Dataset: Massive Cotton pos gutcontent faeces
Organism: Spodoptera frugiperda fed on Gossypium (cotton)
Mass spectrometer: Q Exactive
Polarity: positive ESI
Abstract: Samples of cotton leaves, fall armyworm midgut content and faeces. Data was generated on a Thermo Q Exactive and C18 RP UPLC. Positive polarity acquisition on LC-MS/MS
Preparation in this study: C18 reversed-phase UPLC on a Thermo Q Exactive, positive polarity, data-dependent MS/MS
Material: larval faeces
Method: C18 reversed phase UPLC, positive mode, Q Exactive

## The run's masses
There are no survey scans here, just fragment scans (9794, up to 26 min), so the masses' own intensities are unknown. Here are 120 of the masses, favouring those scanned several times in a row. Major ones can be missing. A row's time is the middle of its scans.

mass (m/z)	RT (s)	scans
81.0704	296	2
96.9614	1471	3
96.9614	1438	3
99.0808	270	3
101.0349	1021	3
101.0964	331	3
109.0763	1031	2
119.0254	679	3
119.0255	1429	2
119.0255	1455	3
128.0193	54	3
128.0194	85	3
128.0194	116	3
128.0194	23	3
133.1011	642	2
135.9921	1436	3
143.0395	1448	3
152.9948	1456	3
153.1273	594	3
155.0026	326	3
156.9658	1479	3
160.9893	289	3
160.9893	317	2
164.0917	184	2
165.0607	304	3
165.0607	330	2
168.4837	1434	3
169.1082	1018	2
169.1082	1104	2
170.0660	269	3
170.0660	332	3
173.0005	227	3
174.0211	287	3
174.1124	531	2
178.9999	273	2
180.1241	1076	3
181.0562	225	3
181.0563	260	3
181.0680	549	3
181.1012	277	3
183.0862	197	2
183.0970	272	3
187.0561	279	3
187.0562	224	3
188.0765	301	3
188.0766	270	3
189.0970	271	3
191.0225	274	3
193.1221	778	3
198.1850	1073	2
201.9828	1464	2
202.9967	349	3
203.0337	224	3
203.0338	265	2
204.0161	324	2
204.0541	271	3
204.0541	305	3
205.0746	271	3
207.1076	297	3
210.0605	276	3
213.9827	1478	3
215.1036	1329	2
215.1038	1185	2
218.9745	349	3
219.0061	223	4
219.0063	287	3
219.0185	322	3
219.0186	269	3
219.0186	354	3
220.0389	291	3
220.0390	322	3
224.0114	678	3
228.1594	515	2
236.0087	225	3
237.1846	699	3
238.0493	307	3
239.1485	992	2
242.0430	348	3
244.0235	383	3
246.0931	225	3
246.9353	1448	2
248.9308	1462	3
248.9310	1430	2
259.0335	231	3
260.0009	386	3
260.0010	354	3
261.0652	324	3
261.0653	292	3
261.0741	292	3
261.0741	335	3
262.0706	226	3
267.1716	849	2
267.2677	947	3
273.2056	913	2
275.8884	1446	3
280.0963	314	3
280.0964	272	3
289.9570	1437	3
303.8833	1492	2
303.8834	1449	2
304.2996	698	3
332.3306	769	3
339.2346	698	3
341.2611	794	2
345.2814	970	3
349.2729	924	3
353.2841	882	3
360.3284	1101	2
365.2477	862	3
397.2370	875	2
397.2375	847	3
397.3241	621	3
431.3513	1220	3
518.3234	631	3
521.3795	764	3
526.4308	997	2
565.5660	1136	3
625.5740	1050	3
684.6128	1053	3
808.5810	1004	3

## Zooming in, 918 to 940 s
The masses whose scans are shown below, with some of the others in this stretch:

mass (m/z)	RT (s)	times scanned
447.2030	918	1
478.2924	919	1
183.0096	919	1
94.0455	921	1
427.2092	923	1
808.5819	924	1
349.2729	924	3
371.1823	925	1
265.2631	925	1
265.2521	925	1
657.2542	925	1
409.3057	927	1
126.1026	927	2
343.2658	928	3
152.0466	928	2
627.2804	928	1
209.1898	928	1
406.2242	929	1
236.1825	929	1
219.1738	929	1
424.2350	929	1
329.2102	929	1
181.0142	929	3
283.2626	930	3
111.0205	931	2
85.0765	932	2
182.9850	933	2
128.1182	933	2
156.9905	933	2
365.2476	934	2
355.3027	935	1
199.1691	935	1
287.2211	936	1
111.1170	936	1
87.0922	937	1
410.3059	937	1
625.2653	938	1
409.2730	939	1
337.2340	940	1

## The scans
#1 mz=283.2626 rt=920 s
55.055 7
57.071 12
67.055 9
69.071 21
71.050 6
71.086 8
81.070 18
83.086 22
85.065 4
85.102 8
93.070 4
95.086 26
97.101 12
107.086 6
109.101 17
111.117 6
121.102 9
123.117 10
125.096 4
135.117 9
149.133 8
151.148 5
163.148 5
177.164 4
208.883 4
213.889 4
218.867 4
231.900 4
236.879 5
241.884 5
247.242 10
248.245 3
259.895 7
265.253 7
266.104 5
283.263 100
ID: Likely formula C18H34O2 ([M+H]+, ion C18H35O2+). Estimated probability 0.70.
Peaks:
  55.055: C4H7+
  57.071: C4H9+
  67.055: C5H7+
  69.071: C5H9+
  71.050: C4H7O+
  71.086: C5H11+
  81.070: C6H9+
  83.086: C6H11+
  85.065: C5H9O+
  85.102: C6H13+
  93.070: C7H9+
  95.086: C7H11+
  97.101: C7H13+
  107.086: C8H11+
  109.101: C8H13+
  111.117: C8H15+
  121.102: C9H13+
  123.117: C9H15+
  125.096: C8H13O+
  135.117: C10H15+
  149.133: C11H17+
  151.148: C11H19+
  247.242: C18H31+ loss of 2 H2O
  265.253: C18H33O+ loss of H2O
  283.263: C18H35O2+ precursor

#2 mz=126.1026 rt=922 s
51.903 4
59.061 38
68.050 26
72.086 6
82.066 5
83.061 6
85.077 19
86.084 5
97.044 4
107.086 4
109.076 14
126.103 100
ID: The ion is C6H12N3+. Estimated probability 1.00.
Peaks:
  59.061: C2H7N2+ loss of C4H5N
  68.050: C4H6N+ loss of C2H6N2
  82.066: C5H8N+ loss of CH4N2
  83.061: C4H7N2+ loss of C2H5N
  85.077: C4H9N2+ loss of C2H3N
  109.076: C6H9N2+ loss of NH3
  126.103: C6H12N3+ precursor

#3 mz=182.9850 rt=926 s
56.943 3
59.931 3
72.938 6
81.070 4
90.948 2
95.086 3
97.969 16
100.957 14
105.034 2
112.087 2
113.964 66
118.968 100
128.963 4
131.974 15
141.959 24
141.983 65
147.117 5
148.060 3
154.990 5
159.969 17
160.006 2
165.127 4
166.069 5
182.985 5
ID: Likely iron adduct ion: FeC5H7N2O2+. Estimated probability 0.93.

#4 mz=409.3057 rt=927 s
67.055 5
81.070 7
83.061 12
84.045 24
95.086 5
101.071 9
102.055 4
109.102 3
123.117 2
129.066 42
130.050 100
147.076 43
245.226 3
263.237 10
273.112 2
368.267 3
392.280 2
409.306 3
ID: A weak lead: FA 18:2 amide of glutamine, C23H40N2O4, [M+H]+. Estimated probability 0.54.
Peaks:
  67.055: C5H7+
  81.070: C6H9+
  83.061: C4H7N2+
  84.045: C4H6NO+
  95.086: C7H11+
  101.071: C4H9N2O+
  129.066: C5H9N2O2+
  130.050: C5H8NO3+
  147.076: C5H11N2O3+
  263.237: C18H31O+
  409.306: C23H41N2O4+ precursor

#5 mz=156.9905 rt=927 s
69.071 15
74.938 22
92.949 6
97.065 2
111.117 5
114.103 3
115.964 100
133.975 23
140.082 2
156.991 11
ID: Reads as inorganic or metal-containing ion. Estimated probability 0.80.

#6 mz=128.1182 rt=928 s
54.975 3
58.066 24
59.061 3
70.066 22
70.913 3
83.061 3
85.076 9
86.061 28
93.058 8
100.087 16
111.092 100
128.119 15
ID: The ion is C6H14N3+. Estimated probability 1.00.
Peaks:
  58.066: C3H8N+ loss of C3H6N2
  70.066: C4H8N+ loss of C2H6N2
  85.076: C4H9N2+ loss of C2H5N
  100.087: C4H10N3+ loss of C2H4
  111.092: C6H11N2+ loss of NH3
  128.119: C6H14N3+ precursor
Structure candidates for C6H13N3 [M+H]+, most likely first:
  10% 3-(3-aminopropylamino)propanenitrile, N#CCCNCCCN
  6% (2-methyl-1,4,5,6-tetrahydropyrimidin-6-yl)methanamine, CC1=NCCC(CN)N1
  84% not listed

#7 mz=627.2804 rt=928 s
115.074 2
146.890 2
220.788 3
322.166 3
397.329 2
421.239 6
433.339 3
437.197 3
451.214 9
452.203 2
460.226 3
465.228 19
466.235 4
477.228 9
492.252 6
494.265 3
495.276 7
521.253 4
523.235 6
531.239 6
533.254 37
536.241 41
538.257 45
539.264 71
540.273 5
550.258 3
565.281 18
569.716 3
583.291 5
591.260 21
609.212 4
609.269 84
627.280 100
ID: Likely formula C35H38N4O7 ([M+H]+, ion C35H39N4O7+). Estimated probability 0.93. Class: Tetrapyrroles and derivatives.
Peaks:
  466.235: C26H32N3O5+
  492.252: C28H34N3O5+
  523.235: C31H31N4O4+
  536.241: C29H34N3O7+ loss of C6H5N
  538.257: C29H36N3O7+ loss of C6H3N
  565.281: C34H37N4O4+ loss of CH2O3
  583.291: C34H39N4O5+ loss of CO2
  591.260: C35H35N4O5+ loss of 2 H2O
  627.280: C35H39N4O7+ precursor

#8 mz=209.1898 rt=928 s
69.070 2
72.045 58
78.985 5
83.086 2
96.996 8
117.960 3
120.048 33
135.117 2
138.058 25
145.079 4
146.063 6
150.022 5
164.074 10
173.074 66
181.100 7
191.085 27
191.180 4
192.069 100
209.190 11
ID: Ion formula probably C14H25O+. Another ion of the same compound would help confirm this. Some main peaks are unassigned, so the spectrum may be mixed.

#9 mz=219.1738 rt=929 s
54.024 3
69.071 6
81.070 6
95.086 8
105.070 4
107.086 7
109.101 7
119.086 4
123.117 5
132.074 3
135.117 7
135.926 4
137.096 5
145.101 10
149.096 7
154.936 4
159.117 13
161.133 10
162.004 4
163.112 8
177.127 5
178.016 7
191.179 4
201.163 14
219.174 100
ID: The ion is C15H23O+. Estimated probability 1.00. Class: Prenol lipids.
Peaks:
  69.071: C5H9+
  81.070: C6H9+
  95.086: C7H11+
  105.070: C8H9+
  107.086: C8H11+
  109.101: C8H13+
  119.086: C9H11+
  123.117: C9H15+ loss of C6H8O
  135.117: C10H15+ loss of C5H8O
  137.096: C9H13O+ loss of C6H10
  145.101: C11H13+ loss of C4H10O
  149.096: C10H13O+ loss of C5H10
  159.117: C12H15+ loss of C3H8O
  161.133: C12H17+ loss of C3H6O
  163.112: C11H15O+ loss of C4H8
  191.179: C14H23+ loss of CO
  201.163: C15H21+ loss of H2O
  219.174: C15H23O+ precursor

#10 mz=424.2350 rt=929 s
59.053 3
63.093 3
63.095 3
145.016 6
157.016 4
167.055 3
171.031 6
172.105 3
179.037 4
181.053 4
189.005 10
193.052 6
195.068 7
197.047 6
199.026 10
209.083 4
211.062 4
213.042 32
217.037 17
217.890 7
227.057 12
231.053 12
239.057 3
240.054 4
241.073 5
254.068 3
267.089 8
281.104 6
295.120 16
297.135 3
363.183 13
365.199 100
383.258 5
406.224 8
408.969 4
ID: No confident formula. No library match.

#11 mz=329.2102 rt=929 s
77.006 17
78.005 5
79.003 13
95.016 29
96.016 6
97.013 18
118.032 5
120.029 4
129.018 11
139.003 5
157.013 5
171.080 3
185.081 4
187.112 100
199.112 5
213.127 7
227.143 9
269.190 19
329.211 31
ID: Likely formula C21H28O3 ([M+H]+, ion C21H29O3+). Estimated probability 0.85. Class: Prenol lipids.
Peaks:
  187.112: C13H15O+
  199.112: C14H15O+
  213.127: C15H17O+
  227.143: C16H19O+
  269.190: C19H25O+ loss of C2H4O2
  329.211: C21H29O3+ precursor
Structure candidates, most likely first:
  38% methyl 7-oxodehydroabietate, COC(=O)C1(C)CCCC2(C)c3ccc(C(C)C)cc3C(=O)CC12 as [M+H]+
  9% CCC1(C(=O)O)CCCC2(C)c3ccc(C(C)C)cc3C(=O)CC12 as [M+H]+
  4% COC(=O)C1(C)CCCC2(C)c3cc(OC)c(C(C)O)cc3CCC12 as [M+H-H2O]+
  49% not listed

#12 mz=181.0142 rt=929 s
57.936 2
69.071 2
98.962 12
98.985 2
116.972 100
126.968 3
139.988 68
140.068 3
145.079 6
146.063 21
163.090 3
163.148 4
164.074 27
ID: Reads as inorganic or metal-containing ion. Estimated probability 0.80.

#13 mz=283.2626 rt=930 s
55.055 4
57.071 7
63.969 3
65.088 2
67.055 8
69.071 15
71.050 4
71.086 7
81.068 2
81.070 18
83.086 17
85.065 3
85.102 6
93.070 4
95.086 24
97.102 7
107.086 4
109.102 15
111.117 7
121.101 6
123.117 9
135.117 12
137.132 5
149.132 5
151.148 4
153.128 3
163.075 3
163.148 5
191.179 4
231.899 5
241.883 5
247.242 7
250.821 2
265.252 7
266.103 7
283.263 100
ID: Likely formula C18H34O2 ([M+H]+, ion C18H35O2+). Estimated probability 0.79.
Peaks:
  55.055: C4H7+
  57.071: C4H9+
  67.055: C5H7+
  69.071: C5H9+
  71.050: C4H7O+
  71.086: C5H11+
  81.070: C6H9+
  83.086: C6H11+
  85.065: C5H9O+
  85.102: C6H13+
  93.070: C7H9+
  95.086: C7H11+
  97.102: C7H13+
  107.086: C8H11+
  109.102: C8H13+
  111.117: C8H15+
  121.101: C9H13+
  123.117: C9H15+
  135.117: C10H15+
  137.132: C10H17+
  149.132: C11H17+
  151.148: C11H19+
  153.128: C10H17O+
  247.242: C18H31+ loss of 2 H2O
  283.263: C18H35O2+ precursor

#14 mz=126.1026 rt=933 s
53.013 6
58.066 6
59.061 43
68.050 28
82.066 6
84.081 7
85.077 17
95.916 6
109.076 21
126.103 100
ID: The ion is C6H12N3+. Estimated probability 1.00.
Peaks:
  53.013: C2HN2+ loss of C4H11N
  58.066: C3H8N+ loss of C3H4N2
  59.061: C2H7N2+ loss of C4H5N
  68.050: C4H6N+ loss of C2H6N2
  82.066: C5H8N+ loss of CH4N2
  84.081: C5H10N+ loss of CH2N2
  85.077: C4H9N2+ loss of C2H3N
  109.076: C6H9N2+ loss of NH3
  126.103: C6H12N3+ precursor

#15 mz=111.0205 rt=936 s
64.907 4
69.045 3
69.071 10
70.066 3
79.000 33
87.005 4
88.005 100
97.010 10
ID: The ion is C2H8O3P+. This scan alone may not settle the call. Some main peaks are unassigned, so the spectrum may be mixed.

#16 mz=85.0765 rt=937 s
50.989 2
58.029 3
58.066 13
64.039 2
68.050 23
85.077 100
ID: Likely formula C4H8N2 ([M+H]+, ion C4H9N2+). Estimated probability 0.86.
Peaks:
  58.066: C3H8N+ loss of HCN
  68.050: C4H6N+ loss of NH3
  85.077: C4H9N2+ precursor

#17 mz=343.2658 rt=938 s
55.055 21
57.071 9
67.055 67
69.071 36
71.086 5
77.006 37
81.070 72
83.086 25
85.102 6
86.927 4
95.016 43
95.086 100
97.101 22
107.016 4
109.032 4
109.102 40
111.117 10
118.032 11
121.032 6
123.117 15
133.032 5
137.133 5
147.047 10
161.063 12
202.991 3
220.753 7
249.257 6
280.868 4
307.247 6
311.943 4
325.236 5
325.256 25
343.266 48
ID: Ion formula probably C20H39O2S+. Estimated probability 0.62.
Peaks:
  55.055: C4H7+
  57.071: C4H9+
  67.055: C5H7+
  69.071: C5H9+
  71.086: C5H11+
  77.006: C2H5OS+
  81.070: C6H9+
  83.086: C6H11+
  85.102: C6H13+
  95.016: C2H7O2S+
  95.086: C7H11+
  97.101: C7H13+
  109.032: C3H9O2S+
  109.102: C8H13+
  111.117: C8H15+
  121.032: C4H9O2S+
  123.117: C9H15+
  133.032: C5H9O2S+
  137.133: C10H17+
  147.047: C6H11O2S+
  161.063: C7H13O2S+
  307.247: C20H35S+ loss of 2 H2O
  325.256: C20H37OS+ loss of H2O
  343.266: C20H39O2S+ precursor
Structure candidates for C20H38O2S [M+H]+, most likely first:
  16% CCCCCC=CCC=CCCCCCCCCS(=O)CCO (in silico)
  84% not listed

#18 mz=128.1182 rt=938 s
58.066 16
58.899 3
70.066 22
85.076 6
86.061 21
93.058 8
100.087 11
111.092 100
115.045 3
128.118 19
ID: The ion is C6H14N3+. Estimated probability 1.00.
Peaks:
  58.066: C3H8N+ loss of C3H6N2
  70.066: C4H8N+ loss of C2H6N2
  85.076: C4H9N2+ loss of C2H5N
  100.087: C4H10N3+ loss of C2H4
  111.092: C6H11N2+ loss of NH3
  128.118: C6H14N3+ precursor
Structure candidates for C6H13N3 [M+H]+, most likely first:
  10% 3-(3-aminopropylamino)propanenitrile, N#CCCNCCCN
  6% (2-methyl-1,4,5,6-tetrahydropyrimidin-6-yl)methanamine, CC1=NCCC(CN)N1
  84% not listed

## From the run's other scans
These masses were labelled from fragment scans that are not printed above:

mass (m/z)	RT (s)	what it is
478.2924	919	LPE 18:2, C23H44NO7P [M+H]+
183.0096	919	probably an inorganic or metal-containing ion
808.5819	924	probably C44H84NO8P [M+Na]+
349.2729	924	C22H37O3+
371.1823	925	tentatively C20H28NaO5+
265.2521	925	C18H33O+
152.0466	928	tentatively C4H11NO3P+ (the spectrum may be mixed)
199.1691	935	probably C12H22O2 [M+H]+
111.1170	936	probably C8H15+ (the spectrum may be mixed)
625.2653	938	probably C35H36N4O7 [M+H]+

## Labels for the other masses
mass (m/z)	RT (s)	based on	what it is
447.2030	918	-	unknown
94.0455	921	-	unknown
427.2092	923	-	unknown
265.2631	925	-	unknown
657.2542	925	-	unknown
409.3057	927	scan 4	tentatively FA 18:2 amide of glutamine, C23H40N2O4 [M+H]+
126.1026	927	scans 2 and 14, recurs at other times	C6H12N3+ (perhaps background, or a peak's tail)
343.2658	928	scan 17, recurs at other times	tentatively C20H39O2S+ (perhaps background, or a peak's tail)
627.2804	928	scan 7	probably C35H38N4O7 [M+H]+
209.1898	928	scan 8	tentatively C14H25O+ (the spectrum may be mixed)
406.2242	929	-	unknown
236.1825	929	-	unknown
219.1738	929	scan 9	C15H23O+
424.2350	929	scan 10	unknown
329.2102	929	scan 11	probably C21H28O3 [M+H]+
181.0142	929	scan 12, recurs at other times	probably an inorganic or metal-containing ion (perhaps background, or a peak's tail)
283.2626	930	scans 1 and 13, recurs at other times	probably C18H34O2 [M+H]+ (perhaps background, or a peak's tail)
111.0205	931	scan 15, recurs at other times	probably C2H8O3P+ (the spectrum may be mixed) (perhaps background, or a peak's tail)
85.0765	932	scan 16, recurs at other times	probably C4H8N2 [M+H]+ (perhaps background, or a peak's tail)
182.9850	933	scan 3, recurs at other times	probably an iron adduct ion (perhaps background, or a peak's tail)
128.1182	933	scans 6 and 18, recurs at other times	C6H14N3+ (perhaps background, or a peak's tail)
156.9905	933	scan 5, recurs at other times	probably an inorganic or metal-containing ion (perhaps background, or a peak's tail)
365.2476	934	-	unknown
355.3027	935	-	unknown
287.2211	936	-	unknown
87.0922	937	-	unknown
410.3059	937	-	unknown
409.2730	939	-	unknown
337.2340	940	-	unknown